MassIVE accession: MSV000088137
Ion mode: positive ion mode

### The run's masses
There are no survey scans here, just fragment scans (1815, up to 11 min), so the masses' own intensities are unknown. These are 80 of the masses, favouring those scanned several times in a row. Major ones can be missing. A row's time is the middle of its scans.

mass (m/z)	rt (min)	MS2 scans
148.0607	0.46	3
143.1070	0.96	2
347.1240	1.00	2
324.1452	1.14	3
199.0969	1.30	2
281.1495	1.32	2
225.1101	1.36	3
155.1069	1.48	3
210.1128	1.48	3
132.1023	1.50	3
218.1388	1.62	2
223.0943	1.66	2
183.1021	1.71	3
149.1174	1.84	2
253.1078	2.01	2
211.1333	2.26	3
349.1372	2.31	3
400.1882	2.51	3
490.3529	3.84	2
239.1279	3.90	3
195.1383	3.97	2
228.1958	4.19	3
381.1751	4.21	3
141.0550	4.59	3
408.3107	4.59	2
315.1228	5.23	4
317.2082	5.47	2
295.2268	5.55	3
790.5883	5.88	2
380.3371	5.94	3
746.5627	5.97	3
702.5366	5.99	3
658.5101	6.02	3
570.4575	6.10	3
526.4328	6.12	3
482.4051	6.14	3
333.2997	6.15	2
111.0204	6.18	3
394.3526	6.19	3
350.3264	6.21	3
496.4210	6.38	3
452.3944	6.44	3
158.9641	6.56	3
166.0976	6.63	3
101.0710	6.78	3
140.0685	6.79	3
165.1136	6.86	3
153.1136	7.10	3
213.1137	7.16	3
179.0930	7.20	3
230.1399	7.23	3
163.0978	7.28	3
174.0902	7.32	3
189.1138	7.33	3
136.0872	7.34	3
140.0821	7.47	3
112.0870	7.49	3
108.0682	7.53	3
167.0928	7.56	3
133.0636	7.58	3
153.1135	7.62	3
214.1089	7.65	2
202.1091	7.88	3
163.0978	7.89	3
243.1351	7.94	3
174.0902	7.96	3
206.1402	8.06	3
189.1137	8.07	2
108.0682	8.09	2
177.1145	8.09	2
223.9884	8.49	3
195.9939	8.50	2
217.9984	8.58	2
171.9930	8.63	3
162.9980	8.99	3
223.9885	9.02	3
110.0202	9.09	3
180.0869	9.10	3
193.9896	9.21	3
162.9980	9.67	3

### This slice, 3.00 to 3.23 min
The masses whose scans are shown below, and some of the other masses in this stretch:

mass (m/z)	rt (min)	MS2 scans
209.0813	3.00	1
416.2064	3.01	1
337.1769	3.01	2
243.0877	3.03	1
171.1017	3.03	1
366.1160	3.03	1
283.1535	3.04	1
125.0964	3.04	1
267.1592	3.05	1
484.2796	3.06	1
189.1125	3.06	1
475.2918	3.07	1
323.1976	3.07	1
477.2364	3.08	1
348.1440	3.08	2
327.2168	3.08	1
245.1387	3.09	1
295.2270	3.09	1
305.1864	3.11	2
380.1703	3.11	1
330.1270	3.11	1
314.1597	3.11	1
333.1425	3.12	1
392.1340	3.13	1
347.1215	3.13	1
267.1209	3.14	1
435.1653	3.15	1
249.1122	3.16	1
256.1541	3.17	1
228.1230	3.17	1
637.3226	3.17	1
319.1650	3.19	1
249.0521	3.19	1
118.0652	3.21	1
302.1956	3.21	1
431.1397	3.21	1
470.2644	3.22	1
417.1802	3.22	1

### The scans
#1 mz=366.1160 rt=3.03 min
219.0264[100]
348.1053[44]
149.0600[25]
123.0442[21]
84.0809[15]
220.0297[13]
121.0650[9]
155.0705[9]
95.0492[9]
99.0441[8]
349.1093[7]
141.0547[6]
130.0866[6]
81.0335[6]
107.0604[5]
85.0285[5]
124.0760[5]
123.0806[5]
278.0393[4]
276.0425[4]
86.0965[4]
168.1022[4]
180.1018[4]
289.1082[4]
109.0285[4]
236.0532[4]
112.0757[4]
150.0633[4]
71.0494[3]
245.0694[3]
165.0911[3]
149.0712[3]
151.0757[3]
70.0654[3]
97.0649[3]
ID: Mass differences fit H2O to 348.1053. Fragments with one fitting formula: 155.0705 C8H11O3+, 123.0442 C7H7O2+, 121.0650 C8H9O+, 95.0492 C6H7O+, 84.0809 C5H10N+. Tentative formulas, best first: C15H21NNaO8+, score 0.45; C21H20NO3S+, score 0.36; C10H25NO11P+, score 0.17. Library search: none.

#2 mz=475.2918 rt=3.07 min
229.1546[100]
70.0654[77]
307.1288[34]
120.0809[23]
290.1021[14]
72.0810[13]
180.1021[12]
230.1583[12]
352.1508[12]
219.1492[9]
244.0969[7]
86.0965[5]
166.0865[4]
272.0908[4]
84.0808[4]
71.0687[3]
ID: Assigned product ions: 307.1288 C15H19N2O5+, 290.1021 C15H16NO5+, 229.1546 C11H21N2O3+, 120.0809 C8H10N+, 72.0810 C4H10N+, 70.0654 C4H8N+. C25H39N4O5+; most likely C25H38N4O5 as [M+H]+. No structure assigned. Likely class: Polypeptides.
Chance of each structure for C25H38N4O5 [M+H]+: 0.08 CCC(C)C(NC(=O)C1CCCN1C(=O)C(Cc1ccccc1)NC(=O)C(N)C(C)C)C(=O)O (in silico) | 0.07 CC(C)CC(NC(=O)C1CCCN1C(=O)C(Cc1ccccc1)NC(=O)C(N)C(C)C)C(=O)O (in silico) | 0.85 none of these

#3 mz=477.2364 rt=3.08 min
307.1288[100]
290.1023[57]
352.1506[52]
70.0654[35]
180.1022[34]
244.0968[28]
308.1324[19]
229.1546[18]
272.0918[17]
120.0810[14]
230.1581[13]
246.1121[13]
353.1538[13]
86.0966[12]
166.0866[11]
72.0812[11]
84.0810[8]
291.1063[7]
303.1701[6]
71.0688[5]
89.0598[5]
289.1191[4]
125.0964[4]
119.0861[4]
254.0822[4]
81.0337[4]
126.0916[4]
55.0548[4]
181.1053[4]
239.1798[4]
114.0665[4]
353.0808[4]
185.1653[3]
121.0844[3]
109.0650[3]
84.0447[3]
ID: Fragments with one fitting formula: 166.0866 C9H12NO2+, 120.0810 C8H10N+, 86.0966 C5H12N+, 72.0812 C4H10N+, 70.0654 C4H8N+. Often a marker: 70.0654 (proline immonium); isomers are possible. No confident formula. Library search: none.

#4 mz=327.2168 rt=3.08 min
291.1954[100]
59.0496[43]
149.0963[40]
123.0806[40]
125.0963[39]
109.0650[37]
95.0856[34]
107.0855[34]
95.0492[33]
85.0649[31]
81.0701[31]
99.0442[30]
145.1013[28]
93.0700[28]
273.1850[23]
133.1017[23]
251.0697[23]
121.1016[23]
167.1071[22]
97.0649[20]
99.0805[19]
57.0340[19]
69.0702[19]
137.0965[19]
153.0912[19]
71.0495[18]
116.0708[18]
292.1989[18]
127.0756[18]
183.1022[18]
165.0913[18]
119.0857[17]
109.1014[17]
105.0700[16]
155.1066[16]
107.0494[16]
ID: Mass differences fit 2 H2O to 291.1954, 3 H2O to 273.1850. Fragments with one fitting formula: 149.0963 C10H13O+, 125.0963 C8H13O+, 123.0806 C8H11O+, 109.0650 C7H9O+, 59.0496 C3H7O+. No confident formula. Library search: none.

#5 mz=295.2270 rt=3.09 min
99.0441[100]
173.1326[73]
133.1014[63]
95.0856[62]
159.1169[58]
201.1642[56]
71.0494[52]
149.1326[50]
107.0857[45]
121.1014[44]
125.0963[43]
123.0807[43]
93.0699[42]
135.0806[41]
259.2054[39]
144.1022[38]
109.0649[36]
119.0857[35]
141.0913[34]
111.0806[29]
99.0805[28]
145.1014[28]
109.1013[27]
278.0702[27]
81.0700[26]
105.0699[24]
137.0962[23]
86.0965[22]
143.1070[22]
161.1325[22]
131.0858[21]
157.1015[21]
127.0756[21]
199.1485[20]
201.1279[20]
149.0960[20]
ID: Mass differences fit 2 H2O to 259.2054. Fragments with one fitting formula: 149.1326 C11H17+, 133.1014 C10H13+, 99.0441 C5H7O2+, 95.0856 C7H11+, 71.0494 C4H7O+. No confident formula. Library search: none.

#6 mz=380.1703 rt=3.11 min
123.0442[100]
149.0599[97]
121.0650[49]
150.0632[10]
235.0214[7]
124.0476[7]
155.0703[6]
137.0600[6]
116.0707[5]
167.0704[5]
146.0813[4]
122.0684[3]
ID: Peaks explained: 149.0599 C9H9O2+, 123.0442 C7H7O2+, 121.0650 C8H9O+. C19H26NO7+; most likely C19H22O7 as [M+NH4]+. No structure assigned.

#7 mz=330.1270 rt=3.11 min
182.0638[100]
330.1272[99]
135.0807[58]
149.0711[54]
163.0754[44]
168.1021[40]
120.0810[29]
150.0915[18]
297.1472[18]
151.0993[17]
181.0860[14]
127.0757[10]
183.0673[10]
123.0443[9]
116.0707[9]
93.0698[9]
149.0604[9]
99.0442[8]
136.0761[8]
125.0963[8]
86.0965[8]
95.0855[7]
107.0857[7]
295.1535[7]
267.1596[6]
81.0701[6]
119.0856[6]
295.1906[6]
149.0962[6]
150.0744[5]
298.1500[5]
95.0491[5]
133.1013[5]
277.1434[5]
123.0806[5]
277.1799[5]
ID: C17H19N3O2S, seen as [M+H]+; assigned to Ufiprazole, COc1ccc2nc(SCc3ncc(C)c(OC)c3C)[nH]c2c1.
Chance of each structure for C17H19N3O2S [M+H]+: 0.92 Ufiprazole, COc1ccc2nc(SCc3ncc(C)c(OC)c3C)[nH]c2c1 | 0.08 none of these

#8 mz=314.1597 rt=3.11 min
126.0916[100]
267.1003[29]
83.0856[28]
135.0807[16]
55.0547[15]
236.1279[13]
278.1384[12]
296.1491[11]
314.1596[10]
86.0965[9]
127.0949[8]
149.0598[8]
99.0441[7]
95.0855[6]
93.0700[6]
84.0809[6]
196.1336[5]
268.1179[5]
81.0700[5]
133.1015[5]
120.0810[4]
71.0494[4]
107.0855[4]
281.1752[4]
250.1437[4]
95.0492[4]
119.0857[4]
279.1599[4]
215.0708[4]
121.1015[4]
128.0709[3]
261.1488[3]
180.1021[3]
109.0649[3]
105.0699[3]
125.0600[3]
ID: Mass differences fit H2O to 296.1491, 2 H2O to 278.1384. Ion formula probably C15H24NO6+. A better scan would help confirm this.

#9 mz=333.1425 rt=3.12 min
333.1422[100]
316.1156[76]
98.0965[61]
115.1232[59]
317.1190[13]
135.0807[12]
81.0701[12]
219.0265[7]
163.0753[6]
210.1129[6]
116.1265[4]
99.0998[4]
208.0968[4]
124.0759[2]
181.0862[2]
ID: Mass differences fit NH3 to 316.1156. Assigned ions: 316.1156 C15H17F3NO3+, 219.0265 C9H6F3O3+, 135.0807 C9H11O+, 115.1232 C6H15N2+, 98.0965 C6H12N+, 81.0701 C6H9+. Likely Flecainide meta-O-dealkylated, O=C(NCC1CCCCN1)c1cc(O)ccc1OCC(F)(F)F (C15H19F3N2O3, [M+H]+). Likely class: Benzene and substituted derivatives.
Chance of each structure for C15H19F3N2O3 [M+H]+: 0.79 Flecainide meta-O-dealkylated, O=C(NCC1CCCCN1)c1cc(O)ccc1OCC(F)(F)F | 0.03 O=C(NCC1CCCCN1)c1cc(OCC(F)(F)F)ccc1O | 0.18 none of these

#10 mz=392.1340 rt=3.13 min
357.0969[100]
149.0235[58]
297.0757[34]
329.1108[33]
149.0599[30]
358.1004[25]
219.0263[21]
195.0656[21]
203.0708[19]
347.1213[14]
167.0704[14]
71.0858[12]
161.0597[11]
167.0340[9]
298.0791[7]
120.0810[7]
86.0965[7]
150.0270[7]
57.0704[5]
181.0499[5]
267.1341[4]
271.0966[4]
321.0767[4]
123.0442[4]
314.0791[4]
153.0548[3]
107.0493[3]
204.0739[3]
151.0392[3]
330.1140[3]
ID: Assigned ions: 357.0969 C19H17O7+, 297.0757 C17H13O5+, 203.0708 C12H11O3+, 195.0656 C10H11O4+, 149.0599 C9H9O2+, 149.0235 C8H5O3+. The ion is C19H22NO8+.

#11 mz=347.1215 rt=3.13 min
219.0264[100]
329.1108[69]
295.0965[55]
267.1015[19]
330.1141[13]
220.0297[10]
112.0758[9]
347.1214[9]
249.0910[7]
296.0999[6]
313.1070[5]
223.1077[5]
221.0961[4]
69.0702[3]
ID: Mass differences fit H2O to 329.1108. Fragment formulas: 329.1108 C15H16F3N2O3+, 223.1077 C11H15N2O3+, 112.0758 C6H10NO+. Tentatively meta-O-Dealkylated flecainide lactam, O=C1CCCC(CNC(=O)c2cc(O)ccc2OCC(F)(F)F)N1 (C15H17F3N2O4, [M+H]+). Likely class: Benzene and substituted derivatives.
Chance of each structure for C15H17F3N2O4 [M+H]+: 0.68 meta-O-Dealkylated flecainide lactam, O=C1CCCC(CNC(=O)c2cc(O)ccc2OCC(F)(F)F)N1 | 0.32 none of these

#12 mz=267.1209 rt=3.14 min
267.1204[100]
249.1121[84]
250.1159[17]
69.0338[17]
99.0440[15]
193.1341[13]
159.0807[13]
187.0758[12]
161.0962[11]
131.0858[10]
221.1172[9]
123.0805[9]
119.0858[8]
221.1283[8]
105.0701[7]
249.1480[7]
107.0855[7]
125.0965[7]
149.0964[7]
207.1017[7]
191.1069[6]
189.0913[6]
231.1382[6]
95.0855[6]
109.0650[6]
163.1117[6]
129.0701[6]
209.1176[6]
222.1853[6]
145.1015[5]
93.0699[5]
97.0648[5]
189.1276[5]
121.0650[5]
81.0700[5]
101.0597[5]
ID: Assigned ions: 161.0962 C11H13O+, 159.0807 C11H11O+, 99.0440 C5H7O2+, 69.0338 C4H5O+. Ion formula probably C12H20NaO5+.

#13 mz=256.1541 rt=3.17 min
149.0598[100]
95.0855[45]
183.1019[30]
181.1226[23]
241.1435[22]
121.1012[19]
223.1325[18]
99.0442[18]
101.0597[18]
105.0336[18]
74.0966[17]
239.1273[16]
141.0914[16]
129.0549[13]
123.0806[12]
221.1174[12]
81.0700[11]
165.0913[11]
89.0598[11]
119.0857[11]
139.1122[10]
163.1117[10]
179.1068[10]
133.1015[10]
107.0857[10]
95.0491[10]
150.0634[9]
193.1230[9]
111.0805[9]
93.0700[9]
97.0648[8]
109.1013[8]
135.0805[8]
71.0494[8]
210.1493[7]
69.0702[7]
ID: Mass differences fit NH3 to 239.1273, H2O + NH3 to 221.1174, C2H5NO2 to 181.1226, C3H9NO2 to 165.0913. Peaks explained: 183.1019 C10H15O3+, 181.1226 C11H17O2+, 95.0855 C7H11+. The ion is C13H22NO4+. Likely class: Benzene and substituted derivatives.

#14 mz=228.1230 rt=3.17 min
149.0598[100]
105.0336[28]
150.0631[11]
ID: Fragments: 149.0598 C9H9O2+, 105.0336 C7H5O+. Likely 2-(2-Hydroxyethoxy)ethyl benzoate, O=C(OCCOCCO)c1ccccc1 (C11H14O4, [M+NH4]+). Likely class: Benzene and substituted derivatives.
Chance of each structure for C11H14O4 [M+NH4]+: 0.82 2-(2-Hydroxyethoxy)ethyl benzoate, O=C(OCCOCCO)c1ccccc1 | 0.18 none of these

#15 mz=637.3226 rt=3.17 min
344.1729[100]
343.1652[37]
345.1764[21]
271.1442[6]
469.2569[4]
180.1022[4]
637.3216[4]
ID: C34H45N4O8+; most likely C17H22N2O4 as [2M+H]+. No structure assigned. This ion alone may not settle the call.

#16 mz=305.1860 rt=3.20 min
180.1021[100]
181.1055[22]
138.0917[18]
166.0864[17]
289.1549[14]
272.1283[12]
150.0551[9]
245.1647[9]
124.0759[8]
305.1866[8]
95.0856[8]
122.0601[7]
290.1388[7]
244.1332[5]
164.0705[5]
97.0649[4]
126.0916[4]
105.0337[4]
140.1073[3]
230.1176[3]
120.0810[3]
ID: The ion is C17H25N2O3+. A better scan would help confirm this.

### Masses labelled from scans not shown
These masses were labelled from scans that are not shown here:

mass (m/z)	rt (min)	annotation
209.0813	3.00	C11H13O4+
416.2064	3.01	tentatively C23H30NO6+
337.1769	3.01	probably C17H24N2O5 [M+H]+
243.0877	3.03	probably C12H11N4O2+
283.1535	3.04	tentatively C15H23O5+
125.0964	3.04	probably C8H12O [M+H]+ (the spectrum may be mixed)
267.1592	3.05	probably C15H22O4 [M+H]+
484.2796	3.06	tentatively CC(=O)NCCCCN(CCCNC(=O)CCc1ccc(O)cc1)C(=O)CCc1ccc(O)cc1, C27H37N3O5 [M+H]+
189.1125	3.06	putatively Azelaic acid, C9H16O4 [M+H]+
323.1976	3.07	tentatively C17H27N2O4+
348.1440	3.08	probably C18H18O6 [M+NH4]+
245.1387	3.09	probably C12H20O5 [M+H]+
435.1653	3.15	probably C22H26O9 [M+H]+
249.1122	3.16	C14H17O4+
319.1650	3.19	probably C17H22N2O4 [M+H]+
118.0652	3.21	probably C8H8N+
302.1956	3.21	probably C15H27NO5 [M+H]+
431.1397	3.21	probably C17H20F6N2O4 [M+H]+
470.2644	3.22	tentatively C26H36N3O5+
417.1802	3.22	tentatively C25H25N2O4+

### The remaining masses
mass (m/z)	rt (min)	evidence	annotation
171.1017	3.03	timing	probably [M+H-H2O]+ of the molecule that gives 189.1125 (putatively Azelaic acid)
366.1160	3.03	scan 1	unlabelled
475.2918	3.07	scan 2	probably C25H38N4O5 [M+H]+
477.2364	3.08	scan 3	unlabelled
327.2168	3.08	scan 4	unlabelled
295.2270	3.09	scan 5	unlabelled
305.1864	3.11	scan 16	probably C17H25N2O3+
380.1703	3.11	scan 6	probably C19H22O7 [M+NH4]+
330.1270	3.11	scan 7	Ufiprazole, C17H19N3O2S [M+H]+
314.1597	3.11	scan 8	tentatively C15H24NO6+
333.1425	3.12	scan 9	likely Flecainide meta-O-dealkylated, C15H19F3N2O3 [M+H]+
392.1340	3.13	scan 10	C19H22NO8+
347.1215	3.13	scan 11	tentatively meta-O-Dealkylated flecainide lactam, C15H17F3N2O4 [M+H]+
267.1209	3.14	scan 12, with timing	probably [M+Na]+ of the molecule that gives 245.1387 (C12H20O5)
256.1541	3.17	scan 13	C13H22NO4+
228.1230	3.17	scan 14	likely 2-(2-Hydroxyethoxy)ethyl benzoate, C11H14O4 [M+NH4]+, usually a lab contaminant
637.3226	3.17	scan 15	probably C17H22N2O4 [2M+H]+
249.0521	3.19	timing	probably [M+K]+ of the molecule that gives 228.1230 (likely 2-(2-Hydroxyethoxy)ethyl benzoate), usually a lab contaminant

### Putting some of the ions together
- At 3.06 min, 2 masses probably come from one molecule, putatively Azelaic acid (C9H16O4): 189.1125 [M+H]+ and 171.1017 [M+H-H2O]+.
- At 3.09 min, 2 masses probably come from one molecule, C12H20O5: 245.1387 [M+H]+ and 267.1209 [M+Na]+.
- At 3.17 min, 2 masses probably come from one molecule, likely 2-(2-Hydroxyethoxy)ethyl benzoate (C11H14O4), usually a lab contaminant: 228.1230 [M+NH4]+ and 249.0521 [M+K]+.